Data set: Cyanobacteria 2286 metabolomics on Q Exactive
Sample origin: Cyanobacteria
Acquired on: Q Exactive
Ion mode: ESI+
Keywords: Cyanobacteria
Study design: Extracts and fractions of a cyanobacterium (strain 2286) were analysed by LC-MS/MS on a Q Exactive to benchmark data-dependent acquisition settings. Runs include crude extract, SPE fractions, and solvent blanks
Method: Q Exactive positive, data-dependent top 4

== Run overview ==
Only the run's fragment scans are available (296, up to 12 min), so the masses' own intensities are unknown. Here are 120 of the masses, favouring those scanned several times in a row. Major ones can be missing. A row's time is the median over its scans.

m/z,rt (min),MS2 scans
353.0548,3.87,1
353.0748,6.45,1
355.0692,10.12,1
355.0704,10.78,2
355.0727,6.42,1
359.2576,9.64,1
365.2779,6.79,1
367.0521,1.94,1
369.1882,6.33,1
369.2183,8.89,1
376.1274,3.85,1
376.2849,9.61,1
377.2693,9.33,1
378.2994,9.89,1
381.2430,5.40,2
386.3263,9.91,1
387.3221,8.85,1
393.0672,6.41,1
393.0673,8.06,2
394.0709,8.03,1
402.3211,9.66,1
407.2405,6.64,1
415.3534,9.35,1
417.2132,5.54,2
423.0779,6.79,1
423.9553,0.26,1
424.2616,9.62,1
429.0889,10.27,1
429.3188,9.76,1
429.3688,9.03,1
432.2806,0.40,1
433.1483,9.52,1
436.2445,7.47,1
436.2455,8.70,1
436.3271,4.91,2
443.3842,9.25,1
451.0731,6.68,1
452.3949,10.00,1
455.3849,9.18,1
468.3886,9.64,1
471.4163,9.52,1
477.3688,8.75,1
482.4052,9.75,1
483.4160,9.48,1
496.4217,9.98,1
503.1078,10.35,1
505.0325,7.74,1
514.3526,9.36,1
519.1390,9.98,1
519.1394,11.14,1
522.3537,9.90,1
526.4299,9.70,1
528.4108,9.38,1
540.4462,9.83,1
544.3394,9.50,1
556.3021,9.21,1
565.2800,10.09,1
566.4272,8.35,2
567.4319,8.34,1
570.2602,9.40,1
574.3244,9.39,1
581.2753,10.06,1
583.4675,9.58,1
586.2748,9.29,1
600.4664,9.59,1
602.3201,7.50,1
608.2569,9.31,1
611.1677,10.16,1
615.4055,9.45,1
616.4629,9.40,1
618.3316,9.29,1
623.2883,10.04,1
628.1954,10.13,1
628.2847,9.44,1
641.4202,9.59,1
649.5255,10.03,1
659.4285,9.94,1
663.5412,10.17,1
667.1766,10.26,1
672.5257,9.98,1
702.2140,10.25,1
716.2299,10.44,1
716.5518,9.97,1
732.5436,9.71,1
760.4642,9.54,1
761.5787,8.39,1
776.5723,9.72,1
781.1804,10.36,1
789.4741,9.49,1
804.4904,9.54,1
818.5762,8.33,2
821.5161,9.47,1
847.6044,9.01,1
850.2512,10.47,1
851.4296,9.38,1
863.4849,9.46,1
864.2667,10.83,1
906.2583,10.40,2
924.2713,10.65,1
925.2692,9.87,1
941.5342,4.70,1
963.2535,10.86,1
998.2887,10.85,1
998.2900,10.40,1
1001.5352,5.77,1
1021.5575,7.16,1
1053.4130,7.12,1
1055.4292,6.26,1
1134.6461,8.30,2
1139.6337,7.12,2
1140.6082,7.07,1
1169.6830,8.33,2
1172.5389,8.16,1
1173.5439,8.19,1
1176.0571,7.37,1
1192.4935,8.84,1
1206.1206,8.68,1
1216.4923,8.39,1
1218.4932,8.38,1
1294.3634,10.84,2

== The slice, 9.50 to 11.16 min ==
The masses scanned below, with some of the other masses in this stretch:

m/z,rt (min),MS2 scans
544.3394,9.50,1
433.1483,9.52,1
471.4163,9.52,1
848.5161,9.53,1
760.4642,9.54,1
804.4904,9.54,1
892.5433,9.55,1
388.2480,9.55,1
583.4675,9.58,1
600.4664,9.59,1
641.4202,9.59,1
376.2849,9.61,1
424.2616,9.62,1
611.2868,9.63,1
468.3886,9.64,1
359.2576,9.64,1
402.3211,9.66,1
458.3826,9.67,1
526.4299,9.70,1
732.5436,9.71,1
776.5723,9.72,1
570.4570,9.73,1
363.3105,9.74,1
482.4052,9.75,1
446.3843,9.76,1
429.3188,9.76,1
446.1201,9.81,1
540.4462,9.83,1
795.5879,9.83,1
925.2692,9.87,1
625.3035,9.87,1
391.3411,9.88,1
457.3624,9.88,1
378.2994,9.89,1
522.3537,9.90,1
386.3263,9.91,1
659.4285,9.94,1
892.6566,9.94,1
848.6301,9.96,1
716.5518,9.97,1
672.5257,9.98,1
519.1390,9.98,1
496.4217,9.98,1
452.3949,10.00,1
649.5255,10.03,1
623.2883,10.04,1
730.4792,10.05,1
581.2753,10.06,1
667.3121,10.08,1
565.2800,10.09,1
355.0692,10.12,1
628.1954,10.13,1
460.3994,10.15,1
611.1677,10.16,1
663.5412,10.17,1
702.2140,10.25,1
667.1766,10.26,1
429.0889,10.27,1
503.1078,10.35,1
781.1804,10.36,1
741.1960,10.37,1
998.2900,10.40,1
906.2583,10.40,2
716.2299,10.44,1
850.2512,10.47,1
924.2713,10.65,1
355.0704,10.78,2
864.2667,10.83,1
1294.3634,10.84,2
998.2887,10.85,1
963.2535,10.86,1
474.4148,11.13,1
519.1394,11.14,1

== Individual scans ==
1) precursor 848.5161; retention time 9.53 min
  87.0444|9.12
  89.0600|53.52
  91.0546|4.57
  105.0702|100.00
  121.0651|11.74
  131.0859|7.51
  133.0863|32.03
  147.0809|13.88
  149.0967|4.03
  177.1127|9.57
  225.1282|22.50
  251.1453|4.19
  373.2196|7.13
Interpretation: Ion formula probably C46H74NO13+.
Peak formulas, by exact mass:
87.0444 = C4H7O2+
91.0546 = C7H7+
105.0702 = C8H9+
121.0651 = C8H9O+
131.0859 = C10H11+
147.0809 = C10H11O+
149.0967 = C10H13O+
225.1282 = C16H17O+

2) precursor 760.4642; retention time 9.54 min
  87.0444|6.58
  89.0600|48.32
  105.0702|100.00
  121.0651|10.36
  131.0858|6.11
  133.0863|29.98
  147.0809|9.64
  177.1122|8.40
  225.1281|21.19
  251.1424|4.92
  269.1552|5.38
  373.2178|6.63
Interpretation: Small ions: 131.0858 C10H11+, 105.0702 C8H9+, 89.0600 C4H9O2+, 87.0444 C4H7O2+. Possible markers: 89.0600 (polyethylene glycol unit). No formula scored well. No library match.

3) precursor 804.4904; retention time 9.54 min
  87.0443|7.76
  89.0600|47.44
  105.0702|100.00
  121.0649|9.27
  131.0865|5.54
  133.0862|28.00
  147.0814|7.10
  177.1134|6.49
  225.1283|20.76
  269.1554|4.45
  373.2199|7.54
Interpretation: Likely formula C44H66O12 ([M+NH4]+, ion C44H70NO12+).
Peak formulas, by exact mass:
87.0443 = C4H7O2+
105.0702 = C8H9+
121.0649 = C8H9O+
131.0865 = C10H11+
147.0814 = C10H11O+
225.1283 = C16H17O+
269.1554 = C18H21O2+

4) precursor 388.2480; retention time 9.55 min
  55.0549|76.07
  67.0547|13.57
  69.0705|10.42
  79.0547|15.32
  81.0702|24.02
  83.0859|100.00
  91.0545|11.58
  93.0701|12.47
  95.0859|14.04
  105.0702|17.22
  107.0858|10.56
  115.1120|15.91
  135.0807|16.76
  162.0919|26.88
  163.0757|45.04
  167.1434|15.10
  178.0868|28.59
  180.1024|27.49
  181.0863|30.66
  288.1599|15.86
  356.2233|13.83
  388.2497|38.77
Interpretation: Ion formula probably C23H34NO4+.
Peak formulas, by exact mass:
55.0549 = C4H7+
67.0547 = C5H7+
69.0705 = C5H9+
79.0547 = C6H7+
81.0702 = C6H9+
83.0859 = C6H11+
91.0545 = C7H7+
93.0701 = C7H9+
95.0859 = C7H11+
105.0702 = C8H9+
107.0858 = C8H11+
115.1120 = C7H15O+
135.0807 = C9H11O+
162.0919 = C10H12NO+
163.0757 = C10H11O2+
167.1434 = C11H19O+
178.0868 = C10H12NO2+
180.1024 = C10H14NO2+
181.0863 = C10H13O3+
288.1599 = C17H22NO3+
356.2233 = C22H30NO3+ (loss of CH4O)
388.2497 = precursor

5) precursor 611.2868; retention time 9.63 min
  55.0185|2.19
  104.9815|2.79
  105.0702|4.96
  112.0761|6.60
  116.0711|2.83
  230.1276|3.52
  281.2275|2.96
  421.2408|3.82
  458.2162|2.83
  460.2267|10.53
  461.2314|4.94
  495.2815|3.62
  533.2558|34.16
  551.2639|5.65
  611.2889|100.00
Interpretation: Small ions: 116.0711 C5H10NO2+, 112.0761 C6H10NO+, 105.0702 C8H9+, 55.0185 C3H3O+. No formula scored well. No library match.

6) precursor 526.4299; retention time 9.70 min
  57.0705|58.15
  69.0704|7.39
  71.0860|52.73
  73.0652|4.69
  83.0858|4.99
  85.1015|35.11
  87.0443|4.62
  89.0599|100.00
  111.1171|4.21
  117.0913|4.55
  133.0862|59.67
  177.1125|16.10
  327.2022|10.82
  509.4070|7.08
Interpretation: [M+NH4]+ of C27H56O8; a weak lead is CCCCCCCCCCCCCOCCOCCOCCOCCOCCOCCOCCO or something close to it.
Peak formulas, by exact mass:
57.0705 = C4H9+
69.0704 = C5H9+
71.0860 = C5H11+
73.0652 = C4H9O+
83.0858 = C6H11+
85.1015 = C6H13+
87.0443 = C4H7O2+
111.1171 = C8H15+
117.0913 = C6H13O2+
327.2022 = C14H31O8+
509.4070 = C27H57O8+ (loss of NH3)

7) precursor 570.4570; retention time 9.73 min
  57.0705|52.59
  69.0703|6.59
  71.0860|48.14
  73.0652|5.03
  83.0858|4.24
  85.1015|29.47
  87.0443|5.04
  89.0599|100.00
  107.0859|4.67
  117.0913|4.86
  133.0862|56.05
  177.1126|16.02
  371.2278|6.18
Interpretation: [M+NH4]+ of C29H60O9; a weak lead is CCCCCCCCCCCCCOCCOCCOCCOCCOCCOCCOCCOCCO or something close to it. Likely class: Organooxygen compounds.
Candidates for C29H60O9 [M+NH4]+, with the chance of each:
CCCCCCCCCCCCCOCCOCCOCCOCCOCCOCCOCCOCCO, p=0.41
CC(C)CCCCCCCCCCOCCOCCOCCOCCOCCOCCOCCOCCO, p=0.10
none of these, p=0.49
Peak formulas, by exact mass:
57.0705 = C4H9+
69.0703 = C5H9+
71.0860 = C5H11+
73.0652 = C4H9O+
83.0858 = C6H11+
85.1015 = C6H13+
87.0443 = C4H7O2+
89.0599 = C4H9O2+
107.0859 = C8H11+
117.0913 = C6H13O2+
133.0862 = C6H13O3+
177.1126 = C8H17O4+
371.2278 = C16H35O9+

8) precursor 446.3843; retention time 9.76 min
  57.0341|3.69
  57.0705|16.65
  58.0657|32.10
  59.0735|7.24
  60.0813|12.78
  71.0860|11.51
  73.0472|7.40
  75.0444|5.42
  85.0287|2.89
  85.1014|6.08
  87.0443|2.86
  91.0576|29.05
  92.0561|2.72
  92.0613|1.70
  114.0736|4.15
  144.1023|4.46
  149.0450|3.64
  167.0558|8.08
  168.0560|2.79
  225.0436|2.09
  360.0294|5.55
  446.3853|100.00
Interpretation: The ion is C25H52NO5+. This scan alone may not settle the call.
Peak formulas, by exact mass:
57.0341 = C3H5O+
57.0705 = C4H9+
58.0657 = C3H8N+
60.0813 = C3H10N+
71.0860 = C5H11+
75.0444 = C3H7O2+
85.0287 = C4H5O2+
85.1014 = C6H13+
87.0443 = C4H7O2+
144.1023 = C7H14NO2+
149.0450 = C5H9O5+
446.3853 = precursor

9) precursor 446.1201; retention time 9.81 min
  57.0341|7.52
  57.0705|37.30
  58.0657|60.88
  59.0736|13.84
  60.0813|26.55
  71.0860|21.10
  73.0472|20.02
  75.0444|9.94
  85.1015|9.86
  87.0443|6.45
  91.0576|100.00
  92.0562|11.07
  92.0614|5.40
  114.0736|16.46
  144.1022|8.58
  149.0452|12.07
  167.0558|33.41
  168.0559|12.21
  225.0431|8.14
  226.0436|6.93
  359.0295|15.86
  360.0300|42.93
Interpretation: Small ions: 168.0559 C10H6N3+, 87.0443 C4H7O2+, 85.1015 C6H13+, 75.0444 C3H7O2+, 71.0860 C5H11+, 60.0813 C3H10N+, 58.0657 C3H8N+, 57.0705 C4H9+, 57.0341 C3H5O+. Formula candidates: C21H24N3O4S2+, score 0.27. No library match.

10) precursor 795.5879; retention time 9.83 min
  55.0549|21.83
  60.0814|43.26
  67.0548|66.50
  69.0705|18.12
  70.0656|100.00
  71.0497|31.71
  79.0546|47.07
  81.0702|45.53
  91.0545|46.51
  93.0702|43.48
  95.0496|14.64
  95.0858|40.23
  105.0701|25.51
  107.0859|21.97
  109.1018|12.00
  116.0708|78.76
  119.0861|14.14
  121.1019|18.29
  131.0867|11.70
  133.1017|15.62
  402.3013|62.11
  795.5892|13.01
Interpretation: Small ions: 133.1017 C10H13+, 131.0867 C10H11+, 121.1019 C9H13+, 119.0861 C9H11+, 116.0708 C5H10NO2+, 109.1018 C8H13+, 107.0859 C8H11+, 105.0701 C8H9+, 95.0858 C7H11+, 95.0496 C6H7O+, 93.0702 C7H9+, 91.0545 C7H7+, 81.0702 C6H9+, 79.0546 C6H7+, 71.0497 C4H7O+, 70.0656 C4H8N+, 69.0705 C5H9+, 67.0548 C5H7+, 60.0814 C3H10N+, 55.0549 C4H7+. Possible markers: 91.0545 (benzyl or tropylium), 70.0656 (proline immonium). No formula scored well. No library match.

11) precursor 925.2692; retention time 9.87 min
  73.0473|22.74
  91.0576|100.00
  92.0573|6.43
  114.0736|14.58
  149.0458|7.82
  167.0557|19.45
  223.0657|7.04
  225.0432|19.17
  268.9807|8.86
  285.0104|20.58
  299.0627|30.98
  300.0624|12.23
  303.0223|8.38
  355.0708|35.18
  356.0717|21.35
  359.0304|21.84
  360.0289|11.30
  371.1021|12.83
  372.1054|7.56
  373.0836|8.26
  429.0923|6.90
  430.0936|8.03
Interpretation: Likely siloxane background ion.

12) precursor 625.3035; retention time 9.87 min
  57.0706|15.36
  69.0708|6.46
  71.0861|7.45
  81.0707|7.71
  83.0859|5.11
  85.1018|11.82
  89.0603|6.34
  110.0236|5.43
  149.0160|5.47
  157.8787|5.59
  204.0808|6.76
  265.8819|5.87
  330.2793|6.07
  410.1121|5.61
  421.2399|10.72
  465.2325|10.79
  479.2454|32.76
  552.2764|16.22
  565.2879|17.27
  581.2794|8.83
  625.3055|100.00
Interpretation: Losses from the precursor: C6H10O4 to 479.2454. Small ions: 110.0236 C5H4NO2+, 89.0603 C4H9O2+, 85.1018 C6H13+, 83.0859 C6H11+, 81.0707 C6H9+, 71.0861 C5H11+, 69.0708 C5H9+, 57.0706 C4H9+. Possible markers: 89.0603 (polyethylene glycol unit). No formula scored well. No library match.

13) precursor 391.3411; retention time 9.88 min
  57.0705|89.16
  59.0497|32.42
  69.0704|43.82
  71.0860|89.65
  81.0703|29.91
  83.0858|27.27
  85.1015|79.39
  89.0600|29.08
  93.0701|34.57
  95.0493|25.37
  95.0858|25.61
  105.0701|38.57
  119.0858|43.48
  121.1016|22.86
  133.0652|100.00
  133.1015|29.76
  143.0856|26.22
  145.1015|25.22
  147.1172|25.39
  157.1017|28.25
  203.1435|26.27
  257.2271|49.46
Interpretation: Formula candidates: C22H47O5+, score 0.65. Top candidate: [M+H]+ of C22H46O5. Under C22H47O5+: peaks explained: 147.1172 C11H15+, 145.1015 C11H13+, 133.1015 C10H13+, 121.1016 C9H13+, 119.0858 C9H11+, 105.0701 C8H9+, 95.0858 C7H11+, 95.0493 C6H7O+, 93.0701 C7H9+, 85.1015 C6H13+, 83.0858 C6H11+, 81.0703 C6H9+, 71.0860 C5H11+, 69.0704 C5H9+, 59.0497 C3H7O+, 57.0705 C4H9+. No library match.

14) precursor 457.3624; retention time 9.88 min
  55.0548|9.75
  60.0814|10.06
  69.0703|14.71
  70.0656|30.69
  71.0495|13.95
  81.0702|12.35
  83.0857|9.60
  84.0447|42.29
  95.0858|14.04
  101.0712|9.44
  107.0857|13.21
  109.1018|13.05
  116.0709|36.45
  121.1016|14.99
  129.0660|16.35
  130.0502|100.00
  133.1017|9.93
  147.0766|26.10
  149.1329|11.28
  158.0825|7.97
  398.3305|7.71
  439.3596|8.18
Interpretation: Small ions: 158.0825 C7H12NO3+, 149.1329 C11H17+, 147.0766 C5H11N2O3+, 133.1017 C10H13+, 130.0502 C5H8NO3+, 129.0660 C5H9N2O2+, 121.1016 C9H13+, 116.0709 C5H10NO2+, 109.1018 C8H13+, 107.0857 C8H11+, 101.0712 C4H9N2O+, 95.0858 C7H11+, 84.0447 C4H6NO+, 83.0857 C6H11+, 81.0702 C6H9+, 71.0495 C4H7O+, 70.0656 C4H8N+, 69.0703 C5H9+, 60.0814 C3H10N+, 55.0548 C4H7+. Possible markers: 84.0447 (glutamate or glutamine fragment), 70.0656 (proline immonium). No formula scored well. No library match.

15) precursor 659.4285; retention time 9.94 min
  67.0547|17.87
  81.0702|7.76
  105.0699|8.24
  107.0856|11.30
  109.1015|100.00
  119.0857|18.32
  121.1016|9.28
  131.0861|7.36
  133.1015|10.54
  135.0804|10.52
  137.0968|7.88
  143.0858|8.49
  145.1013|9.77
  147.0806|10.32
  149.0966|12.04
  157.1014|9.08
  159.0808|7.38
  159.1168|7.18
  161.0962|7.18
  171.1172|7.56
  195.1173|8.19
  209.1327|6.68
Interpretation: C42H58O6, seen as [M+H]+. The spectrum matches Fucoxanthin, C(C)(C=C=C1C(C)(C)CC(OC(C)=O)CC1(C)O)=CC=CC(C)=CC=CC=C(C)C=CC=C(C)C(=O)CC12OC1(C)CC(O)CC2(C)C (MSI level 2). A positional isomer or stereoisomer could give the same spectrum.
Peak formulas, by exact mass:
67.0547 = C5H7+
81.0702 = C6H9+
105.0699 = C8H9+
107.0856 = C8H11+
109.1015 = C8H13+
119.0857 = C9H11+
121.1016 = C9H13+
131.0861 = C10H11+
133.1015 = C10H13+
135.0804 = C9H11O+
137.0968 = C9H13O+
143.0858 = C11H11+
145.1013 = C11H13+
147.0806 = C10H11O+
149.0966 = C10H13O+
157.1014 = C12H13+
159.0808 = C11H11O+
159.1168 = C12H15+
161.0962 = C11H13O+
171.1172 = C13H15+
195.1173 = C15H15+
209.1327 = C16H17+

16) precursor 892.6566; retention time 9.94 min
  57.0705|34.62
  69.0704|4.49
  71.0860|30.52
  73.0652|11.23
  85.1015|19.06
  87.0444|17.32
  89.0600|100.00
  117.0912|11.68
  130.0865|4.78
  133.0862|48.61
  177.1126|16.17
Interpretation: Likely formula C44H90O16 ([M+NH4]+, ion C44H94NO16+).
Peak formulas, by exact mass:
57.0705 = C4H9+
69.0704 = C5H9+
71.0860 = C5H11+
73.0652 = C4H9O+
85.1015 = C6H13+
87.0444 = C4H7O2+
89.0600 = C4H9O2+
117.0912 = C6H13O2+
133.0862 = C6H13O3+
177.1126 = C8H17O4+

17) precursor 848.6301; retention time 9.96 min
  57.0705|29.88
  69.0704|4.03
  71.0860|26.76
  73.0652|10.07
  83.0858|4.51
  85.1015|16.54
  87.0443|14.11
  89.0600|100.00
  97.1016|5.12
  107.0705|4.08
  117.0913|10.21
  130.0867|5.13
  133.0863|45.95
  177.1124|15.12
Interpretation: Likely formula C42H86O15 ([M+NH4]+, ion C42H90NO15+). Likely class: Organooxygen compounds.
Peak formulas, by exact mass:
57.0705 = C4H9+
69.0704 = C5H9+
71.0860 = C5H11+
73.0652 = C4H9O+
83.0858 = C6H11+
85.1015 = C6H13+
87.0443 = C4H7O2+
89.0600 = C4H9O2+
97.1016 = C7H13+
107.0705 = C4H11O3+
117.0913 = C6H13O2+
133.0863 = C6H13O3+
177.1124 = C8H17O4+

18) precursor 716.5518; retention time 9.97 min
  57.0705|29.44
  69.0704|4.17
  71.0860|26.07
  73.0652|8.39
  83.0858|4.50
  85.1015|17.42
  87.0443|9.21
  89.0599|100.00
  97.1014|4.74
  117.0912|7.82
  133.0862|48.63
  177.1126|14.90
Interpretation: [M+NH4]+ of C36H74O12; a weak lead is CCCCCCCCCCCCCCOCCOCCOCCOCCOCCOCCOCCOCCOCCOCCOCCO or something close to it.
Peak formulas, by exact mass:
57.0705 = C4H9+
69.0704 = C5H9+
71.0860 = C5H11+
73.0652 = C4H9O+
83.0858 = C6H11+
85.1015 = C6H13+
87.0443 = C4H7O2+
89.0599 = C4H9O2+
97.1014 = C7H13+
117.0912 = C6H13O2+
133.0862 = C6H13O3+
177.1126 = C8H17O4+

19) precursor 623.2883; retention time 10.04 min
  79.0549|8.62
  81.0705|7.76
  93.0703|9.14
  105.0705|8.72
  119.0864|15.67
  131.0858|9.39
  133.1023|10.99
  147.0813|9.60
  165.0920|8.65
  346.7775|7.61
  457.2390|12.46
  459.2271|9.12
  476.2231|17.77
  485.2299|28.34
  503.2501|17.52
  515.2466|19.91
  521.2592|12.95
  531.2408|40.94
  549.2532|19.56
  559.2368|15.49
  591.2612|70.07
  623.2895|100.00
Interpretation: Likely formula C36H38N4O6 ([M+H]+, ion C36H39N4O6+).
Peak formulas, by exact mass:
79.0549 = C6H7+
81.0705 = C6H9+
93.0703 = C7H9+
105.0705 = C8H9+
119.0864 = C9H11+
131.0858 = C10H11+
133.1023 = C10H13+
147.0813 = C10H11O+
165.0920 = C10H13O2+
476.2231 = C32H30NO3+
485.2299 = C29H31N3O4+•
521.2592 = C34H35NO4+•
531.2408 = C33H31N4O3+ (loss of C3H8O3)
549.2532 = C33H33N4O4+ (loss of C3H6O2)
559.2368 = C34H31N4O4+
591.2612 = C35H35N4O5+ (loss of CH4O)
623.2895 = precursor

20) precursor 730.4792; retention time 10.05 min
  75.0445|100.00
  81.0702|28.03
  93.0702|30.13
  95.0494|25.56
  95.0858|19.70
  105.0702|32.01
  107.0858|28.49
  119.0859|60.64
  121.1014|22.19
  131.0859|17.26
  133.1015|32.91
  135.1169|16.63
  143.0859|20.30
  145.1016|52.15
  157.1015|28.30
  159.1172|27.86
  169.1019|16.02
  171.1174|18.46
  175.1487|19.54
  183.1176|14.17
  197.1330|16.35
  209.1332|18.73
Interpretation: Small ions: 171.1174 C13H15+, 169.1019 C13H13+, 159.1172 C12H15+, 157.1015 C12H13+, 145.1016 C11H13+, 143.0859 C11H11+, 135.1169 C10H15+, 133.1015 C10H13+, 131.0859 C10H11+, 121.1014 C9H13+, 119.0859 C9H11+, 107.0858 C8H11+, 105.0702 C8H9+, 95.0858 C7H11+, 93.0702 C7H9+, 81.0702 C6H9+, 75.0445 C3H7O2+. Formula candidates: C42H69NO7P+, score 0.15. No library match.

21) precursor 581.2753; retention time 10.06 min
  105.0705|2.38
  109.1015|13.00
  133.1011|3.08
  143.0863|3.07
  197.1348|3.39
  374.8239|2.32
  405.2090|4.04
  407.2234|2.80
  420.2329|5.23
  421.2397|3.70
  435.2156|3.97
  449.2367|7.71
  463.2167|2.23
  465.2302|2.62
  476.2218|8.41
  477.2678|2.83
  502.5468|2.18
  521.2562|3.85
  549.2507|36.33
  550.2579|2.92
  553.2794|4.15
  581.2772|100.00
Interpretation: Ion formula probably C34H37N4O5+. Likely class: Tetrapyrroles and derivatives.
Peak formulas, by exact mass:
105.0705 = C8H9+
109.1015 = C8H13+
133.1011 = C10H13+
143.0863 = C11H11+
420.2329 = C30H30NO+
465.2302 = C29H29N4O2+
477.2678 = C31H33N4O+
521.2562 = C32H33N4O3+ (loss of C2H4O2)
549.2507 = C33H33N4O4+ (loss of CH4O)
553.2794 = C33H37N4O4+ (loss of CO)
581.2772 = precursor

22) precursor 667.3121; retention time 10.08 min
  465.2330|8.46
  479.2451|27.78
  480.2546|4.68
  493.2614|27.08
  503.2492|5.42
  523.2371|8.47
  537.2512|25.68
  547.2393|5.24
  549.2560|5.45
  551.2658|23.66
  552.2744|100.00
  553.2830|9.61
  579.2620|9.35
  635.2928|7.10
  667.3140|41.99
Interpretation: Likely formula C38H42N4O7 ([M+H]+, ion C38H43N4O7+).
Peak formulas, by exact mass:
465.2330 = C22H33N4O7+
480.2546 = C32H34NO3+
537.2512 = C32H33N4O4+
551.2658 = C33H35N4O4+
553.2830 = C33H37N4O4+
579.2620 = C34H35N4O5+ (loss of C4H8O2)
667.3140 = precursor

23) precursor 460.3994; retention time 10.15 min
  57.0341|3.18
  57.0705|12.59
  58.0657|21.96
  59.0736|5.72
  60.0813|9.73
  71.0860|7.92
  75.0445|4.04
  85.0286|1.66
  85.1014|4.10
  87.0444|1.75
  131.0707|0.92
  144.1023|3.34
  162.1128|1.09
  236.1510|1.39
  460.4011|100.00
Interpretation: The ion is C26H54NO5+.
Peak formulas, by exact mass:
57.0341 = C3H5O+
57.0705 = C4H9+
58.0657 = C3H8N+
60.0813 = C3H10N+
71.0860 = C5H11+
75.0445 = C3H7O2+
85.0286 = C4H5O2+
85.1014 = C6H13+
87.0444 = C4H7O2+
131.0707 = C6H11O3+
144.1023 = C7H14NO2+
162.1128 = C7H16NO3+
236.1510 = C10H22NO5+
460.4011 = precursor

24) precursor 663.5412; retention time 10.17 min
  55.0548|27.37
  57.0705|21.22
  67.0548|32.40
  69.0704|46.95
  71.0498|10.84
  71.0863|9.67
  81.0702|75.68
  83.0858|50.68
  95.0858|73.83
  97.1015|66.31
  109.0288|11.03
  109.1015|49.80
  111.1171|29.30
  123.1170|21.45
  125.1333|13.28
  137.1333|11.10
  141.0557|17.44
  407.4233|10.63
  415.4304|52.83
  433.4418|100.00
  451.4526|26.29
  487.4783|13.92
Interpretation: Ion formula probably C37H75O9+.
Peak formulas, by exact mass:
55.0548 = C4H7+
57.0705 = C4H9+
67.0548 = C5H7+
69.0704 = C5H9+
71.0498 = C4H7O+
71.0863 = C5H11+
81.0702 = C6H9+
83.0858 = C6H11+
95.0858 = C7H11+
97.1015 = C7H13+
109.0288 = C6H5O2+
109.1015 = C8H13+
111.1171 = C8H15+
123.1170 = C9H15+
125.1333 = C9H17+
137.1333 = C10H17+
141.0557 = C7H9O3+
451.4526 = C30H59O2+

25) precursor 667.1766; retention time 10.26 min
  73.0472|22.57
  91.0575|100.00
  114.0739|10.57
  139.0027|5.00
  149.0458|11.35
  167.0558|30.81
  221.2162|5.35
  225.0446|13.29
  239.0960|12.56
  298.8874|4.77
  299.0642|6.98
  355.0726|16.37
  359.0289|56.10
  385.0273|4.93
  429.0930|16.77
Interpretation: Likely siloxane background ion.

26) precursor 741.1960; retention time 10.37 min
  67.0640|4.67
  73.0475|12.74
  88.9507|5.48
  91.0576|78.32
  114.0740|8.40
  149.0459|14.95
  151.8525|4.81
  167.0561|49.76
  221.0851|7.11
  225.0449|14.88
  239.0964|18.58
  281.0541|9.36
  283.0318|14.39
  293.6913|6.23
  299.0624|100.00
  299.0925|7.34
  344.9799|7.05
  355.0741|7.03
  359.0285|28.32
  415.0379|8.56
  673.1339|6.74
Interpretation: Likely siloxane background ion.

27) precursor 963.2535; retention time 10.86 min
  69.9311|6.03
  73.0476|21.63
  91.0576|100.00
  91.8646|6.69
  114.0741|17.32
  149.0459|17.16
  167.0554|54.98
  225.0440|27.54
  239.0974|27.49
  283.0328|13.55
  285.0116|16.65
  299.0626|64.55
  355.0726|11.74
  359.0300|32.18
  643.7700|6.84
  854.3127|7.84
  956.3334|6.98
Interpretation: Likely siloxane background ion.

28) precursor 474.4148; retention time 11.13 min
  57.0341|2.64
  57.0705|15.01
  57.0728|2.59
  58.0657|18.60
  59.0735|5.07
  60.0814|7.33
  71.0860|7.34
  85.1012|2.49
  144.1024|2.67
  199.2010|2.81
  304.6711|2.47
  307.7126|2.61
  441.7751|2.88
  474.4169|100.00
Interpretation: Ion formula probably C27H56NO5+.
Peak formulas, by exact mass:
57.0341 = C3H5O+
57.0705 = C4H9+
58.0657 = C3H8N+
60.0814 = C3H10N+
71.0860 = C5H11+
85.1012 = C6H13+
144.1024 = C7H14NO2+
474.4169 = precursor

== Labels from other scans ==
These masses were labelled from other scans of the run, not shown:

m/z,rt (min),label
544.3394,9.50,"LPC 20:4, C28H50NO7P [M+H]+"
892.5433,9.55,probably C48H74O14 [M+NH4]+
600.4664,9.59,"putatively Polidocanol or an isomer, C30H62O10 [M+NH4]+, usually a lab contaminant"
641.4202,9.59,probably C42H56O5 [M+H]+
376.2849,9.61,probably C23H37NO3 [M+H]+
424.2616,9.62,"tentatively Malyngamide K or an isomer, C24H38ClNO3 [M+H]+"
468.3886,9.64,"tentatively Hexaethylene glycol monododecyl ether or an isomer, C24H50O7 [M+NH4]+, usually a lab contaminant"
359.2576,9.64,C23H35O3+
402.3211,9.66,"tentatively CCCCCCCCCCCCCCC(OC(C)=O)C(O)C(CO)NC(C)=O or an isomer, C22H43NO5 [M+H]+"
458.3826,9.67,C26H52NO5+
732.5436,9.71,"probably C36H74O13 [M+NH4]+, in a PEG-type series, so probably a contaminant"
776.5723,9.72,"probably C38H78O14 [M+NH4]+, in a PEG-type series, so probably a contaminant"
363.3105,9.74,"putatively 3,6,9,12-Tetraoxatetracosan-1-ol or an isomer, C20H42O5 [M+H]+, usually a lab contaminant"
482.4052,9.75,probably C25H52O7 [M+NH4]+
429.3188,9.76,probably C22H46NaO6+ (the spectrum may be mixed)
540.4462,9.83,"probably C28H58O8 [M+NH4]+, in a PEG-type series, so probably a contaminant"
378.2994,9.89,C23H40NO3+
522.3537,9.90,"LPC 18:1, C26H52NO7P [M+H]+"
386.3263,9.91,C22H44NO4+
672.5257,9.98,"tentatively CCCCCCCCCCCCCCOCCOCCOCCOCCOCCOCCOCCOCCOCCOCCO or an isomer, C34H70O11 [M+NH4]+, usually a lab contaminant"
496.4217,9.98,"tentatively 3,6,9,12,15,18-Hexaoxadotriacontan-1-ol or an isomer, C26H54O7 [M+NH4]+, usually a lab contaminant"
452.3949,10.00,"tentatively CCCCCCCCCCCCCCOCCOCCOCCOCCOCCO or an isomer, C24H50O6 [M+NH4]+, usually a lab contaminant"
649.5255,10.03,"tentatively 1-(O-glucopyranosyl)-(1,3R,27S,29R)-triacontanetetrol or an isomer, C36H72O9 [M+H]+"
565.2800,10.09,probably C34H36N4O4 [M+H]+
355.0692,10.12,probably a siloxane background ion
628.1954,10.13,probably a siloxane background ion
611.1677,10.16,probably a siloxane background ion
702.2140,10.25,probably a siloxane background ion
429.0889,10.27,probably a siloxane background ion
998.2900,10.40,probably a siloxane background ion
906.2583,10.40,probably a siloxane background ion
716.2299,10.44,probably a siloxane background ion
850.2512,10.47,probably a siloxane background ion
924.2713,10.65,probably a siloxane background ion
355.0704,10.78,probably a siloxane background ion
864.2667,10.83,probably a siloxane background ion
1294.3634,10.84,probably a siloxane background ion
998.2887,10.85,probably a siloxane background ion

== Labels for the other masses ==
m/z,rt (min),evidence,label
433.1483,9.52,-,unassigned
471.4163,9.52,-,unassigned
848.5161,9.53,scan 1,tentatively C46H74NO13+
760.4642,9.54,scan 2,unassigned
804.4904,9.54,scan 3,probably C44H66O12 [M+NH4]+
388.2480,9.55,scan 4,tentatively C23H34NO4+
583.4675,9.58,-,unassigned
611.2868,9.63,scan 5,unassigned
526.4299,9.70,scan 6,"tentatively CCCCCCCCCCCCCOCCOCCOCCOCCOCCOCCOCCO or an isomer, C27H56O8 [M+NH4]+, usually a lab contaminant"
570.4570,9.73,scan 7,"tentatively CCCCCCCCCCCCCOCCOCCOCCOCCOCCOCCOCCOCCO or an isomer, C29H60O9 [M+NH4]+, usually a lab contaminant"
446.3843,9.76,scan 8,probably C25H52NO5+
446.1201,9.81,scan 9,unassigned
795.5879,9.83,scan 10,unassigned
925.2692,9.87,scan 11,probably a siloxane background ion
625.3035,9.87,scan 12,unassigned
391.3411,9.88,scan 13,unassigned
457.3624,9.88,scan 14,unassigned
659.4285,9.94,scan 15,"putatively Fucoxanthin, C42H58O6 [M+H]+"
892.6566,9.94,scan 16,probably C44H90O16 [M+NH4]+
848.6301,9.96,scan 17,probably C42H86O15 [M+NH4]+
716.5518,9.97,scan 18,"tentatively CCCCCCCCCCCCCCOCCOCCOCCOCCOCCOCCOCCOCCOCCOCCOCCO or an isomer, C36H74O12 [M+NH4]+, usually a lab contaminant"
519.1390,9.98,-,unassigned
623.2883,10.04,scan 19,probably C36H38N4O6 [M+H]+
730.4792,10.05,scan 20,unassigned
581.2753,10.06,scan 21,tentatively C34H37N4O5+
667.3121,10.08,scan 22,probably C38H42N4O7 [M+H]+
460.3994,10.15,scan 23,C26H54NO5+
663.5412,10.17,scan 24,tentatively C37H75O9+
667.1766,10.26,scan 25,probably a siloxane background ion
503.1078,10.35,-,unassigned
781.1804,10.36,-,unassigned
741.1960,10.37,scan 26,probably a siloxane background ion
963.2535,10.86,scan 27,probably a siloxane background ion
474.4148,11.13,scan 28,tentatively C27H56NO5+
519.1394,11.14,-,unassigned